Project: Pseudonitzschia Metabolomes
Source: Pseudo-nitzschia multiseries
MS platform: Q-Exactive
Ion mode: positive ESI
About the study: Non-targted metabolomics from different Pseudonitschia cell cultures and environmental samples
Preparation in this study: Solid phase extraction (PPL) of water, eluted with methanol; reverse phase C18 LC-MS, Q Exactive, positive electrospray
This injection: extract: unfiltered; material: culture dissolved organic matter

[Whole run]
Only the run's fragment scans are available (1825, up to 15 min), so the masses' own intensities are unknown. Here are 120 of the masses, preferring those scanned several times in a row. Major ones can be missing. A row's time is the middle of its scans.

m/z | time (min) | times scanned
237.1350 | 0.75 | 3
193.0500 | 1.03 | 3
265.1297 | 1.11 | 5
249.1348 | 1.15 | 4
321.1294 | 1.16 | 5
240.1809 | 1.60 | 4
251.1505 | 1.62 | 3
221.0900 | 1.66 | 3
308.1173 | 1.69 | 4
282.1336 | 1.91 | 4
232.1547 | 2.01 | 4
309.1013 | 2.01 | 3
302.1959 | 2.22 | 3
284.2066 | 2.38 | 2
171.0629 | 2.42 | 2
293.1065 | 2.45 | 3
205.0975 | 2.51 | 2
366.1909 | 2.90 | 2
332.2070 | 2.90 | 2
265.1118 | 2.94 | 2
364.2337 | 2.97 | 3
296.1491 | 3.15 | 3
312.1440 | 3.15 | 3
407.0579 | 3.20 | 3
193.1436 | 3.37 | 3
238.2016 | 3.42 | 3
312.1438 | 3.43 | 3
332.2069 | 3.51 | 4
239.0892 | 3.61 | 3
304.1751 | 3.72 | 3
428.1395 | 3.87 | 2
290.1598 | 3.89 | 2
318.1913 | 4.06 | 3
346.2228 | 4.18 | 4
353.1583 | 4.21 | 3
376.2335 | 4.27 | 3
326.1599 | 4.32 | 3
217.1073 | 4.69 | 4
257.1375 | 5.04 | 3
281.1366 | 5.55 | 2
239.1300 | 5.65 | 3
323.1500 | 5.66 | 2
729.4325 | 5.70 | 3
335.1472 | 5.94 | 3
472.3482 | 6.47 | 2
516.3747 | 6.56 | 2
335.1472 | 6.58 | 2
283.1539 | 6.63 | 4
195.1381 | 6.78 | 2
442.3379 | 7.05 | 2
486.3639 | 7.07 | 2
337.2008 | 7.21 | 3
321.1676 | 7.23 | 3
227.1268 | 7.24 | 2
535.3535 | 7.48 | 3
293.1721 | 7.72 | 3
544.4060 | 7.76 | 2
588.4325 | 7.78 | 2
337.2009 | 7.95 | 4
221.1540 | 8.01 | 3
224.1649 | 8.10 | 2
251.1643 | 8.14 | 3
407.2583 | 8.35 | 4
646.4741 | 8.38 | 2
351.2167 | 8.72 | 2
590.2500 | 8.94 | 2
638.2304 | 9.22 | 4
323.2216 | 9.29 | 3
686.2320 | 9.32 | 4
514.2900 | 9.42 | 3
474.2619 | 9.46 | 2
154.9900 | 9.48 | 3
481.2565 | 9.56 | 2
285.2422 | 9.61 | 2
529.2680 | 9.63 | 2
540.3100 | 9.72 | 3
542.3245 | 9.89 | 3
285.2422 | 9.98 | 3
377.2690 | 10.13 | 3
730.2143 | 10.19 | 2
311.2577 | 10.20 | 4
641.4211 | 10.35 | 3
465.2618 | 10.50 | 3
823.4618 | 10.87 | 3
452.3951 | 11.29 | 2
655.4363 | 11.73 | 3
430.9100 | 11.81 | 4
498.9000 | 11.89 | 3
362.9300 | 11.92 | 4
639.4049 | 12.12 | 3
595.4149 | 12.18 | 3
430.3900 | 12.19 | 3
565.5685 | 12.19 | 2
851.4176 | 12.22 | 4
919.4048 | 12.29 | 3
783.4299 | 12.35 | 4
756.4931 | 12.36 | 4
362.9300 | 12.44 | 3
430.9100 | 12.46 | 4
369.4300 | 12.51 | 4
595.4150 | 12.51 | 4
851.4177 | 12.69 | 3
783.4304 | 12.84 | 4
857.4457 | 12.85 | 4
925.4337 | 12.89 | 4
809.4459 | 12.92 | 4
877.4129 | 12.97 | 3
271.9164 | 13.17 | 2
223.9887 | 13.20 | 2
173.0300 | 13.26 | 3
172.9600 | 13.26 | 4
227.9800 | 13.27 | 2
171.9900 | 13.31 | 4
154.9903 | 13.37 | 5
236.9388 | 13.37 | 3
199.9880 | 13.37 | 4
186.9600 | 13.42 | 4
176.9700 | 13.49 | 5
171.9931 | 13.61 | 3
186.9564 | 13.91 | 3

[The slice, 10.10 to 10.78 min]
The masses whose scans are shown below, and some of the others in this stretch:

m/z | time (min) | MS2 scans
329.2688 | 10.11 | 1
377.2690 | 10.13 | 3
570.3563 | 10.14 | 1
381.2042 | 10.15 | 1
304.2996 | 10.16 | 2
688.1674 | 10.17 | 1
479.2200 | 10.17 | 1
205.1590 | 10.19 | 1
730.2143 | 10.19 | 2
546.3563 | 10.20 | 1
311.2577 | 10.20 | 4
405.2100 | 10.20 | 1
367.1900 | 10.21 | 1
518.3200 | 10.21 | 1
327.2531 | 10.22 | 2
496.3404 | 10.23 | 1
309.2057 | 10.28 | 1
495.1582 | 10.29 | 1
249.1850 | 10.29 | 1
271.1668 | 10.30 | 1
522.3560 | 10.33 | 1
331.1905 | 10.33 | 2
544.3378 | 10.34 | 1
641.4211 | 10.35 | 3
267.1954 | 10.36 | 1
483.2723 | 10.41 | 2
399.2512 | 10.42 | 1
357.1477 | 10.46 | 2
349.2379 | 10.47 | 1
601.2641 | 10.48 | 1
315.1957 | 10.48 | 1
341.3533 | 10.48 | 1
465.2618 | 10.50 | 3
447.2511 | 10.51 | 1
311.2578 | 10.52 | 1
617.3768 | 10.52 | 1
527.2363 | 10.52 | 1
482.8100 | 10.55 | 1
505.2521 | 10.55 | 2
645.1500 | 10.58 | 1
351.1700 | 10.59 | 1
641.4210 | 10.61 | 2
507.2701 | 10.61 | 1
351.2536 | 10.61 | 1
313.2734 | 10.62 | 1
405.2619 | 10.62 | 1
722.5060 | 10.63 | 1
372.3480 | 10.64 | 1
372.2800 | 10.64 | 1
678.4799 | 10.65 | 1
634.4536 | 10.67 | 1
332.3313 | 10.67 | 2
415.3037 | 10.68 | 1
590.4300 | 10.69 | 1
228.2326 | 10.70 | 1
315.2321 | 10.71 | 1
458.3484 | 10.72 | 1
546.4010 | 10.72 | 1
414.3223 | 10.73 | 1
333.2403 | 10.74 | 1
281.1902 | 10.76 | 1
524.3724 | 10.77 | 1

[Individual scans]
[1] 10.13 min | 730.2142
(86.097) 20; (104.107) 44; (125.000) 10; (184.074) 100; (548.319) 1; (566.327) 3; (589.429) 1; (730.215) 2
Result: Fragments with one fitting formula: 104.107 C5H14NO+, 86.097 C5H12N+. Formula: undetermined. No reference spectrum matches.

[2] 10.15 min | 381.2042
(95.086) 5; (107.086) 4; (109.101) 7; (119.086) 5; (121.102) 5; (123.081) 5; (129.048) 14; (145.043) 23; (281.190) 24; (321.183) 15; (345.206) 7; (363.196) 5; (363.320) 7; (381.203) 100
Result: Tentative composition C22H30NaO4+. A better scan would help confirm this. Confidence 0.74.
Peak assignments: 381.203 C22H30NaO4+ (precursor) | 345.206 C21H29O4+ (loss of CHNa) | 321.183 C20H26NaO2+ (loss of C2H4O2) | 281.190 C20H25O+ | 123.081 C8H11O+ | 121.102 C9H13+ | 119.086 C9H11+ | 109.101 C8H13+ | 107.086 C8H11+ | 95.086 C7H11+

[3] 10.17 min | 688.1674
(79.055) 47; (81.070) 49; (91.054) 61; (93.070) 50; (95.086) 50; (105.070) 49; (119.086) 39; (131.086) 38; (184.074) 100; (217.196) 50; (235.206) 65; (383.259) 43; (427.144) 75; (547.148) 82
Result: Mass differences fit C2H8NO4P to 547.148. Fragments with one fitting formula: 131.086 C10H11+, 119.086 C9H11+, 105.070 C8H9+, 95.086 C7H11+, 93.070 C7H9+, 91.054 C7H7+, 81.070 C6H9+, 79.055 C6H7+. Candidate ion formulas, none certain: C35H30NO14+ 0.44. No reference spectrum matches.

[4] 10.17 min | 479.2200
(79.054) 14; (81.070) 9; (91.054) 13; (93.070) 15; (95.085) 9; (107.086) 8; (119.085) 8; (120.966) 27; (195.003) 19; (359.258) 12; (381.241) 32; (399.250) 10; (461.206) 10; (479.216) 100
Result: Fragments with one fitting formula: 119.085 C9H11+, 107.086 C8H11+, 95.085 C7H11+, 93.070 C7H9+, 91.054 C7H7+, 81.070 C6H9+, 79.054 C6H7+. Formula: undetermined. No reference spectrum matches.

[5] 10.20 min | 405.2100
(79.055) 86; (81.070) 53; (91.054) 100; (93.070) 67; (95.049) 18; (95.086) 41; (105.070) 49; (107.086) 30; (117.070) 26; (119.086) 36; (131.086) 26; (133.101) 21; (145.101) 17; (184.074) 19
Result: Candidate ion formulas, none certain: C23H33O4S+ 0.85. Assuming C23H33O4S+: peaks explained: 145.101 C11H13+, 133.101 C10H13+, 131.086 C10H11+, 119.086 C9H11+, 117.070 C9H9+, 107.086 C8H11+, 105.070 C8H9+, 95.086 C7H11+, 95.049 C6H7O+, 93.070 C7H9+, 91.054 C7H7+, 81.070 C6H9+, 79.055 C6H7+. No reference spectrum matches.

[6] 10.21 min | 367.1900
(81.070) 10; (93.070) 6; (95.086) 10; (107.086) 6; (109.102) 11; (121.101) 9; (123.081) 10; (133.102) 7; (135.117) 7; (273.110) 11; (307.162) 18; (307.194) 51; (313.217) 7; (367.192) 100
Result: Fragments with one fitting formula: 135.117 C10H15+, 133.102 C10H13+, 123.081 C8H11O+, 121.101 C9H13+, 109.102 C8H13+, 107.086 C8H11+, 95.086 C7H11+, 93.070 C7H9+, 81.070 C6H9+. Formula: undetermined. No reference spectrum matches.

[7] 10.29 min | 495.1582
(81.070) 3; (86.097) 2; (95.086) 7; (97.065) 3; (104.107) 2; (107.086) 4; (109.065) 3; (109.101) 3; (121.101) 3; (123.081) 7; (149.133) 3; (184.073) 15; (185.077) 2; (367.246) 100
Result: Fragments with one fitting formula: 123.081 C8H11O+, 95.086 C7H11+. Formula: undetermined. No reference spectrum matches.

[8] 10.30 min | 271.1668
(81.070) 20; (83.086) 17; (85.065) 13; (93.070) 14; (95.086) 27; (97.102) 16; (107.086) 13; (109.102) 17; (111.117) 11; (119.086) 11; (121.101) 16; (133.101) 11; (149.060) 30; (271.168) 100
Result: Tentative composition C16H24NaO2+. Another ion of the same compound would help confirm this. Confidence 0.76.
Peak assignments: 271.168 C16H24NaO2+ (precursor) | 149.060 C9H9O2+ | 133.101 C10H13+ | 121.101 C9H13+ | 119.086 C9H11+ | 111.117 C8H15+ | 109.102 C8H13+ | 107.086 C8H11+ | 97.102 C7H13+ | 95.086 C7H11+ | 93.070 C7H9+ | 85.065 C5H9O+ | 83.086 C6H11+ | 81.070 C6H9+

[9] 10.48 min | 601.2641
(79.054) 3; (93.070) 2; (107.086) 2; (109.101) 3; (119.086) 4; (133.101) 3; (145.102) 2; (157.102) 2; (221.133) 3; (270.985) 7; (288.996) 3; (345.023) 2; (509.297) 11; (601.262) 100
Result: Fragments with one fitting formula: 157.102 C12H13+, 145.102 C11H13+, 133.101 C10H13+, 119.086 C9H11+, 109.101 C8H13+, 107.086 C8H11+, 93.070 C7H9+, 79.054 C6H7+. Formula: undetermined. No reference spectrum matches.

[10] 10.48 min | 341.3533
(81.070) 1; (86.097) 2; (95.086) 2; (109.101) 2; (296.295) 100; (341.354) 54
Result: Likely N-[3-(dimethylamino)propyl]hexadecanamide, CCCCCCCCCCCCCCCC(=O)NCCCN(C)C or a close isomer (C21H44N2O, [M+H]+). Confidence 0.70. Likely class: Fatty Acyls.
Peak assignments: 341.354 C21H45N2O+ (precursor) | 296.295 C19H38NO+ (loss of C2H7N)

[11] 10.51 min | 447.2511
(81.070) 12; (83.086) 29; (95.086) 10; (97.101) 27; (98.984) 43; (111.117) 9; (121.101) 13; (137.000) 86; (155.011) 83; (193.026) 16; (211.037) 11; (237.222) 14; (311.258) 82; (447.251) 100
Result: Tentative composition C22H40O7P+. Confidence 0.78. Likely class: Glycerophospholipids.
Peak assignments: 447.251 C22H40O7P+ (precursor) | 311.258 C19H35O3+ | 237.222 C16H29O+ | 211.037 C6H12O6P+ | 193.026 C6H10O5P+ | 155.011 C3H8O5P+ | 137.000 C3H6O4P+ | 121.101 C9H13+ | 111.117 C8H15+ | 98.984 H4O4P+ | 97.101 C7H13+ | 95.086 C7H11+ | 83.086 C6H11+ | 81.070 C6H9+

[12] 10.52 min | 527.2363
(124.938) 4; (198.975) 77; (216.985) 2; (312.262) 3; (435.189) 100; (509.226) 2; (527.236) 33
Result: Candidate ion formulas, none certain: C23H45O7P2S+ 0.14. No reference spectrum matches.

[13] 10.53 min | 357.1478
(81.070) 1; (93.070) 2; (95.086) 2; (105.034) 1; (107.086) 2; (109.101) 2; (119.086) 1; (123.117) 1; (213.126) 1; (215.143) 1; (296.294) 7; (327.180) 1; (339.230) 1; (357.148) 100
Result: Fragments with one fitting formula: 123.117 C9H15+, 119.086 C9H11+, 109.101 C8H13+, 107.086 C8H11+, 95.086 C7H11+, 93.070 C7H9+, 81.070 C6H9+. Formula: undetermined. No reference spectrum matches.

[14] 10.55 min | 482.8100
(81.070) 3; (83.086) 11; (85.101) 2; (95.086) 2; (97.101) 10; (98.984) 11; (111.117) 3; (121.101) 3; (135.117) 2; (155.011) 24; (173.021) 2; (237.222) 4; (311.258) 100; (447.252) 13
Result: Fragments with one fitting formula: 97.101 C7H13+, 83.086 C6H11+. Formula: undetermined. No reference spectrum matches.

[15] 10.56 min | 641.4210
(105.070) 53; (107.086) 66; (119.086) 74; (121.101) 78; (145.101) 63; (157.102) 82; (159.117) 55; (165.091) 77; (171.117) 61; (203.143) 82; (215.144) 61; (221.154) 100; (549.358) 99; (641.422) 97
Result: The ion is C42H57O5+. Confidence 0.95. Likely class: Prenol lipids.
Possible structures for C42H58O6 [M+H-H2O]+ (probability): Fucoxanthin, CC(=O)OC1CC(C)(C)C(=C=CC(C)=CC=CC(C)=CC=CC=C(C)C=CC=C(C)C(=O)CC23OC2(C)CC(O)CC3(C)C)C(C)(O)C1, p=0.23 | something else, p=0.77
Peak assignments: 641.422 C42H57O5+ (precursor) | 549.358 C35H49O5+ (loss of C7H8) | 221.154 C14H21O2+ | 215.144 C15H19O+ | 203.143 C14H19O+ | 171.117 C13H15+ | 165.091 C10H13O2+ | 159.117 C12H15+ | 157.102 C12H13+ | 145.101 C11H13+ | 121.101 C9H13+ | 119.086 C9H11+ | 107.086 C8H11+ | 105.070 C8H9+

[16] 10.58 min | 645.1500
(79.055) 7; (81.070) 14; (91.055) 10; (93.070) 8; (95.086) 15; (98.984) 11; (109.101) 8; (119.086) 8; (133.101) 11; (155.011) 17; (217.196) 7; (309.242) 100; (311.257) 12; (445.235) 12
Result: Fragments with one fitting formula: 133.101 C10H13+, 119.086 C9H11+, 109.101 C8H13+, 95.086 C7H11+, 93.070 C7H9+, 91.055 C7H7+, 81.070 C6H9+, 79.055 C6H7+. Formula: undetermined. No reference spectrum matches.

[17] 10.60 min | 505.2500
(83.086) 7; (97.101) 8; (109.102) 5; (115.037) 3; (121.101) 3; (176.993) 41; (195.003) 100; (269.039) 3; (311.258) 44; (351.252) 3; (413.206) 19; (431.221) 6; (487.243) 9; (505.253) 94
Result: Fragments with one fitting formula: 109.102 C8H13+, 97.101 C7H13+, 83.086 C6H11+. Formula: undetermined. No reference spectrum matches.

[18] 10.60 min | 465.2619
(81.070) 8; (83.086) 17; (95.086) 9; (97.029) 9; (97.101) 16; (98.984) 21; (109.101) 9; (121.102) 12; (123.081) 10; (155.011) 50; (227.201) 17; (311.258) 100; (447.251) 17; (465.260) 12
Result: Tentative composition C22H42O8P+. Confidence 0.81.
Peak assignments: 465.260 C22H42O8P+ (precursor) | 447.251 C22H40O7P+ (loss of H2O) | 311.258 C19H35O3+ | 227.201 C14H27O2+ | 155.011 C3H8O5P+ | 123.081 C8H11O+ | 121.102 C9H13+ | 109.101 C8H13+ | 98.984 H4O4P+ | 97.101 C7H13+ | 97.029 C5H5O2+ | 95.086 C7H11+ | 83.086 C6H11+ | 81.070 C6H9+

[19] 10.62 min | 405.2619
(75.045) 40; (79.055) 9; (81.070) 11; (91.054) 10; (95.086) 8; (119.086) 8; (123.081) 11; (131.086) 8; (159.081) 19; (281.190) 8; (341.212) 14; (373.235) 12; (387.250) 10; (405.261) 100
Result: Tentative composition C22H38NaO5+. Confidence 0.62.
Peak assignments: 405.261 C22H38NaO5+ (precursor) | 387.250 C22H36NaO4+ (loss of H2O) | 373.235 C21H34NaO4+ (loss of CH4O) | 281.190 C20H25O+ | 159.081 C11H11O+ | 131.086 C10H11+ | 123.081 C8H11O+ | 119.086 C9H11+ | 95.086 C7H11+ | 91.054 C7H7+ | 81.070 C6H9+ | 79.055 C6H7+ | 75.045 C3H7O2+

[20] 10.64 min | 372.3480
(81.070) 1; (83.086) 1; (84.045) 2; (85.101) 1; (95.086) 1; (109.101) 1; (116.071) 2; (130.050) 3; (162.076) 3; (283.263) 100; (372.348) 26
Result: [M]+ of C22H46NO3; a weak lead is 2-hexadecanoyloxyethyl-(2-hydroxyethyl)-dimethylazanium, CCCCCCCCCCCCCCCC(=O)OCC[N+](C)(C)CCO or something close to it. Confidence 0.68.
Peak assignments: 372.348 C22H46NO3+ (precursor) | 283.263 C18H35O2+ (loss of C4H11NO)

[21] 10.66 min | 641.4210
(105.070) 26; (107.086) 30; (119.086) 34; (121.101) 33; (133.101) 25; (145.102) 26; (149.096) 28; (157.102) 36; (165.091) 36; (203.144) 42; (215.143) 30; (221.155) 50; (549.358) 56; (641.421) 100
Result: The ion is C42H57O5+. Confidence 0.95. Likely class: Prenol lipids.
Possible structures for C42H58O6 [M+H-H2O]+ (probability): Fucoxanthin, CC(=O)OC1CC(C)(C)C(=C=CC(C)=CC=CC(C)=CC=CC=C(C)C=CC=C(C)C(=O)CC23OC2(C)CC(O)CC3(C)C)C(C)(O)C1, p=0.23 | something else, p=0.77
Peak assignments: 641.421 C42H57O5+ (precursor) | 549.358 C35H49O5+ (loss of C7H8) | 215.143 C15H19O+ | 203.144 C14H19O+ | 165.091 C10H13O2+ | 157.102 C12H13+ | 149.096 C10H13O+ | 145.102 C11H13+ | 133.101 C10H13+ | 121.101 C9H13+ | 119.086 C9H11+ | 107.086 C8H11+ | 105.070 C8H9+

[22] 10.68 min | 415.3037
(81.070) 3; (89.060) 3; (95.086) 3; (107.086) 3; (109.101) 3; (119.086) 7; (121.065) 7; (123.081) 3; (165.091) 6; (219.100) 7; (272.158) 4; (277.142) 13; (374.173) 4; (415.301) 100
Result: Fragments with one fitting formula: 123.081 C8H11O+, 121.065 C8H9O+, 119.086 C9H11+, 109.101 C8H13+, 107.086 C8H11+, 95.086 C7H11+, 89.060 C4H9O2+, 81.070 C6H9+. Formula: undetermined. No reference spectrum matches.

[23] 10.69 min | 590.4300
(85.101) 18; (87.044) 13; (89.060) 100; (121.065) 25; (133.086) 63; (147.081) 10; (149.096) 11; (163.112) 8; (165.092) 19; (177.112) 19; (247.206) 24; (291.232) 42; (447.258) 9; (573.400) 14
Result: [M+NH4]+ of C31H56O9; a weak lead is CCCCCCCCCc1ccc(OCCOCCOCCOCCOCCOCCOCCOCCO)cc1 or something close to it. Confidence 0.52. Likely class: Phenol ethers.
Possible structures for C31H56O9 [M+NH4]+ (probability): CCCCCCCCCc1ccc(OCCOCCOCCOCCOCCOCCOCCOCCO)cc1, p=0.30 | CCCCCCC(C)(C)c1ccc(OCCOCCOCCOCCOCCOCCOCCOCCO)cc1, p=0.20 | something else, p=0.50
Peak assignments: 573.400 C31H57O9+ (loss of NH3) | 447.258 C22H39O9+ | 291.232 C19H31O2+ | 247.206 C17H27O+ | 165.092 C10H13O2+ | 163.112 C11H15O+ | 149.096 C10H13O+ | 147.081 C10H11O+ | 121.065 C8H9O+ | 87.044 C4H7O2+ | 85.101 C6H13+

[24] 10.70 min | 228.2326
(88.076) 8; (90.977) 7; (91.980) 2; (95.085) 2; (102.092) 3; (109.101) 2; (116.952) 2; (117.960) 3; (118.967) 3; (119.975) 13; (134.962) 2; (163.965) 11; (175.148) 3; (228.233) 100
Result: The ion is C14H30NO+.

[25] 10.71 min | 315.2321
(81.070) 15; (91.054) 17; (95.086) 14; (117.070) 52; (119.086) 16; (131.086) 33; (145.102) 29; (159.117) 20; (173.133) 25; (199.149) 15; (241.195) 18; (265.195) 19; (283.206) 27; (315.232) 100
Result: A weak lead: FA 20:5;O methyl ester, C21H32O3, [M+H-H2O]+. Confidence 0.84.
Peak assignments: 315.232 C21H31O2+ (precursor) | 283.206 C20H27O+ (loss of CH4O) | 265.195 C20H25+ | 241.195 C18H25+ (loss of C3H6O2) | 199.149 C15H19+ | 173.133 C13H17+ | 159.117 C12H15+ | 145.102 C11H13+ | 131.086 C10H11+ | 119.086 C9H11+ | 117.070 C9H9+ | 95.086 C7H11+ | 91.054 C7H7+ | 81.070 C6H9+

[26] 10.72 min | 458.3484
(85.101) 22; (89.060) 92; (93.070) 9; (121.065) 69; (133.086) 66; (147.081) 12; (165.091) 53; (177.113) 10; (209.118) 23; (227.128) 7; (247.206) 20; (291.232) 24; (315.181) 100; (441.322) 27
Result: Ion C25H48NO6+, likely [M+NH4]+ of C25H44O6; structure open. Confidence 1.00. Likely class: Benzene and substituted derivatives.
Possible structures for C25H44O6 [M+NH4]+ (probability): CCCCCCC(C)(C)c1ccc(OCCOCCOCCOCCOCCO)cc1, p=0.28 | CCCCCCCCCc1ccc(OCCOCCOCCOCCOCCO)cc1, p=0.14 | something else, p=0.58
Peak assignments: 441.322 C25H45O6+ (loss of NH3) | 315.181 C16H27O6+ | 247.206 C17H27O+ | 227.128 C12H19O4+ | 209.118 C12H17O3+ | 165.091 C10H13O2+ | 147.081 C10H11O+ | 121.065 C8H9O+ | 93.070 C7H9+ | 85.101 C6H13+

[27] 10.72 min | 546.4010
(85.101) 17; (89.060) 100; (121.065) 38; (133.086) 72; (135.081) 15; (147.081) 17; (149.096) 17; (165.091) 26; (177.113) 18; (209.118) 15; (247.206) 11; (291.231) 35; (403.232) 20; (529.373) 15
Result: [M+NH4]+ of C29H52O8; a weak lead is CCCCCCCCCc1ccc(OCCOCCOCCOCCOCCOCCOCCO)cc1 or something close to it. Confidence 0.52. Likely class: Benzene and substituted derivatives.
Possible structures for C29H52O8 [M+NH4]+ (probability): CCCCCCCCCc1ccc(OCCOCCOCCOCCOCCOCCOCCO)cc1, p=0.22 | CCCCCCC(C)(C)c1ccc(OCCOCCOCCOCCOCCOCCOCCO)cc1, p=0.18 | something else, p=0.60
Peak assignments: 529.373 C29H53O8+ (loss of NH3) | 403.232 C20H35O8+ | 291.231 C19H31O2+ | 247.206 C17H27O+ | 209.118 C12H17O3+ | 165.091 C10H13O2+ | 149.096 C10H13O+ | 147.081 C10H11O+ | 135.081 C9H11O+ | 121.065 C8H9O+ | 85.101 C6H13+

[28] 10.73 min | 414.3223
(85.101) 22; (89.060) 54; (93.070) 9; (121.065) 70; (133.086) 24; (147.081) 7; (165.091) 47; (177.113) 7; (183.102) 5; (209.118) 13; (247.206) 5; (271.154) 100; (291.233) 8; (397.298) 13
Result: Ion C23H44NO5+, likely [M+NH4]+ of C23H40O5; structure open. Confidence 1.00.
Peak assignments: 271.154 C14H23O5+ | 209.118 C12H17O3+ | 183.102 C10H15O3+ | 165.091 C10H13O2+ | 147.081 C10H11O+ | 121.065 C8H9O+ | 93.070 C7H9+ | 85.101 C6H13+

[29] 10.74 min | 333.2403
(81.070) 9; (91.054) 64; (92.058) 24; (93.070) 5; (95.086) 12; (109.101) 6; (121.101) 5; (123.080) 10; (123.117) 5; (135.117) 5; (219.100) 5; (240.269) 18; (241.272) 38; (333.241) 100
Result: A weak lead: FA 19:2;O, C19H34O3, [M+Na]+. Confidence 0.58.
Peak assignments: 333.241 C19H34NaO3+ (precursor) | 219.100 C11H16NaO3+ | 135.117 C10H15+ | 123.117 C9H15+ | 123.080 C8H11O+ | 121.101 C9H13+ | 109.101 C8H13+ | 95.086 C7H11+ | 93.070 C7H9+ | 91.054 C7H7+ | 81.070 C6H9+

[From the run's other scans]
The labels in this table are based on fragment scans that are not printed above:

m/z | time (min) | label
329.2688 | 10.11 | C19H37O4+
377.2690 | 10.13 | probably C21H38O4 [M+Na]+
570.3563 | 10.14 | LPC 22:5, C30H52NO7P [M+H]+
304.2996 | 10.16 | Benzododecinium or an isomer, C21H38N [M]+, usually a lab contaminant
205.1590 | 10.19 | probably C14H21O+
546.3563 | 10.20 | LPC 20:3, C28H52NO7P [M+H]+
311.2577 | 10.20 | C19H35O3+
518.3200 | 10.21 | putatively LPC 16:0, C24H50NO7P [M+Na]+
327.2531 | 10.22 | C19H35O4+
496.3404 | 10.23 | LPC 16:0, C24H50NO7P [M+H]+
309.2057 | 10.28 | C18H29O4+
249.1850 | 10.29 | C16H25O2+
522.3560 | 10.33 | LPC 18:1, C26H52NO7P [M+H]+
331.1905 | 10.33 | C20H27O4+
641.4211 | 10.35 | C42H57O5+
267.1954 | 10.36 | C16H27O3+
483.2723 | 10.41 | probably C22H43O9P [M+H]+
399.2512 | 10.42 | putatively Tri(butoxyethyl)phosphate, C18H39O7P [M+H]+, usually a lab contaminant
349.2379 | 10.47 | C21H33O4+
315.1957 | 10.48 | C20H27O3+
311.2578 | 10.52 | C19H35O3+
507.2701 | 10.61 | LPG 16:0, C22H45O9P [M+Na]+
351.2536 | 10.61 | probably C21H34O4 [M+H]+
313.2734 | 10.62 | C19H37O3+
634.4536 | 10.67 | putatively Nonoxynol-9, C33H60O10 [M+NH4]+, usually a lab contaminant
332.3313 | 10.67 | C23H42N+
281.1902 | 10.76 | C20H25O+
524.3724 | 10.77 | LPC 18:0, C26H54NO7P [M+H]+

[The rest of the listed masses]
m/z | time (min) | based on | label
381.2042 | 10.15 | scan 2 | tentatively C22H30NaO4+
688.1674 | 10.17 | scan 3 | not assigned
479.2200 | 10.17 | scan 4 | not assigned
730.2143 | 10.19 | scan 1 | not assigned
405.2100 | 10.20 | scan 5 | not assigned
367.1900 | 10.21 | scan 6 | not assigned
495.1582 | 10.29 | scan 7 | not assigned
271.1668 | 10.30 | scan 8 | tentatively C16H24NaO2+
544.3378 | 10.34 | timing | probably [M+Na]+ of the molecule that gives 522.3560 (LPC 18:1)
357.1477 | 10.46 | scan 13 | not assigned
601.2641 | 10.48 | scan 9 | not assigned
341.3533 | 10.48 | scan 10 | likely N-[3-(dimethylamino)propyl]hexadecanamide or an isomer, C21H44N2O [M+H]+, usually a lab contaminant
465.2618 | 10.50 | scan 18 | tentatively C22H42O8P+
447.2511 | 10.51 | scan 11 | tentatively C22H40O7P+
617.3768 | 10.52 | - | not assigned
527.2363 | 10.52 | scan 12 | not assigned
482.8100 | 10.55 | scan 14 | not assigned
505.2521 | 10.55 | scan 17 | not assigned
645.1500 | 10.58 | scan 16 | not assigned
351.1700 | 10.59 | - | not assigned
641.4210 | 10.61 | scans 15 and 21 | C42H57O5+
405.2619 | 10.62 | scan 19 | tentatively C22H38NaO5+
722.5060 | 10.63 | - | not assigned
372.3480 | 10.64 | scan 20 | tentatively 2-hexadecanoyloxyethyl-(2-hydroxyethyl)-dimethylazanium or an isomer, C22H46NO3 [M]+
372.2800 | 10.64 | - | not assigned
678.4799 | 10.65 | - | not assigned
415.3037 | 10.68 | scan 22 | not assigned
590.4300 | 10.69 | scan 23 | tentatively CCCCCCCCCc1ccc(OCCOCCOCCOCCOCCOCCOCCOCCO)cc1 or an isomer, C31H56O9 [M+NH4]+, usually a lab contaminant
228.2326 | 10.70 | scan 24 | probably C14H30NO+
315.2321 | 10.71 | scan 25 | tentatively FA 20:5;O methyl ester, C21H32O3 [M+H-H2O]+
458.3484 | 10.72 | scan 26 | probably C25H44O6 [M+NH4]+
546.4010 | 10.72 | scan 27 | tentatively CCCCCCCCCc1ccc(OCCOCCOCCOCCOCCOCCOCCO)cc1 or an isomer, C29H52O8 [M+NH4]+, usually a lab contaminant
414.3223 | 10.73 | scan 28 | probably C23H40O5 [M+NH4]+
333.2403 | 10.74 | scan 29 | tentatively FA 19:2;O, C19H34O3 [M+Na]+

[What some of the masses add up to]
- At 10.33 min, 2 masses probably come from one molecule, LPC 18:1 (C26H52NO7P): 522.3560 [M+H]+ and 544.3378 [M+Na]+.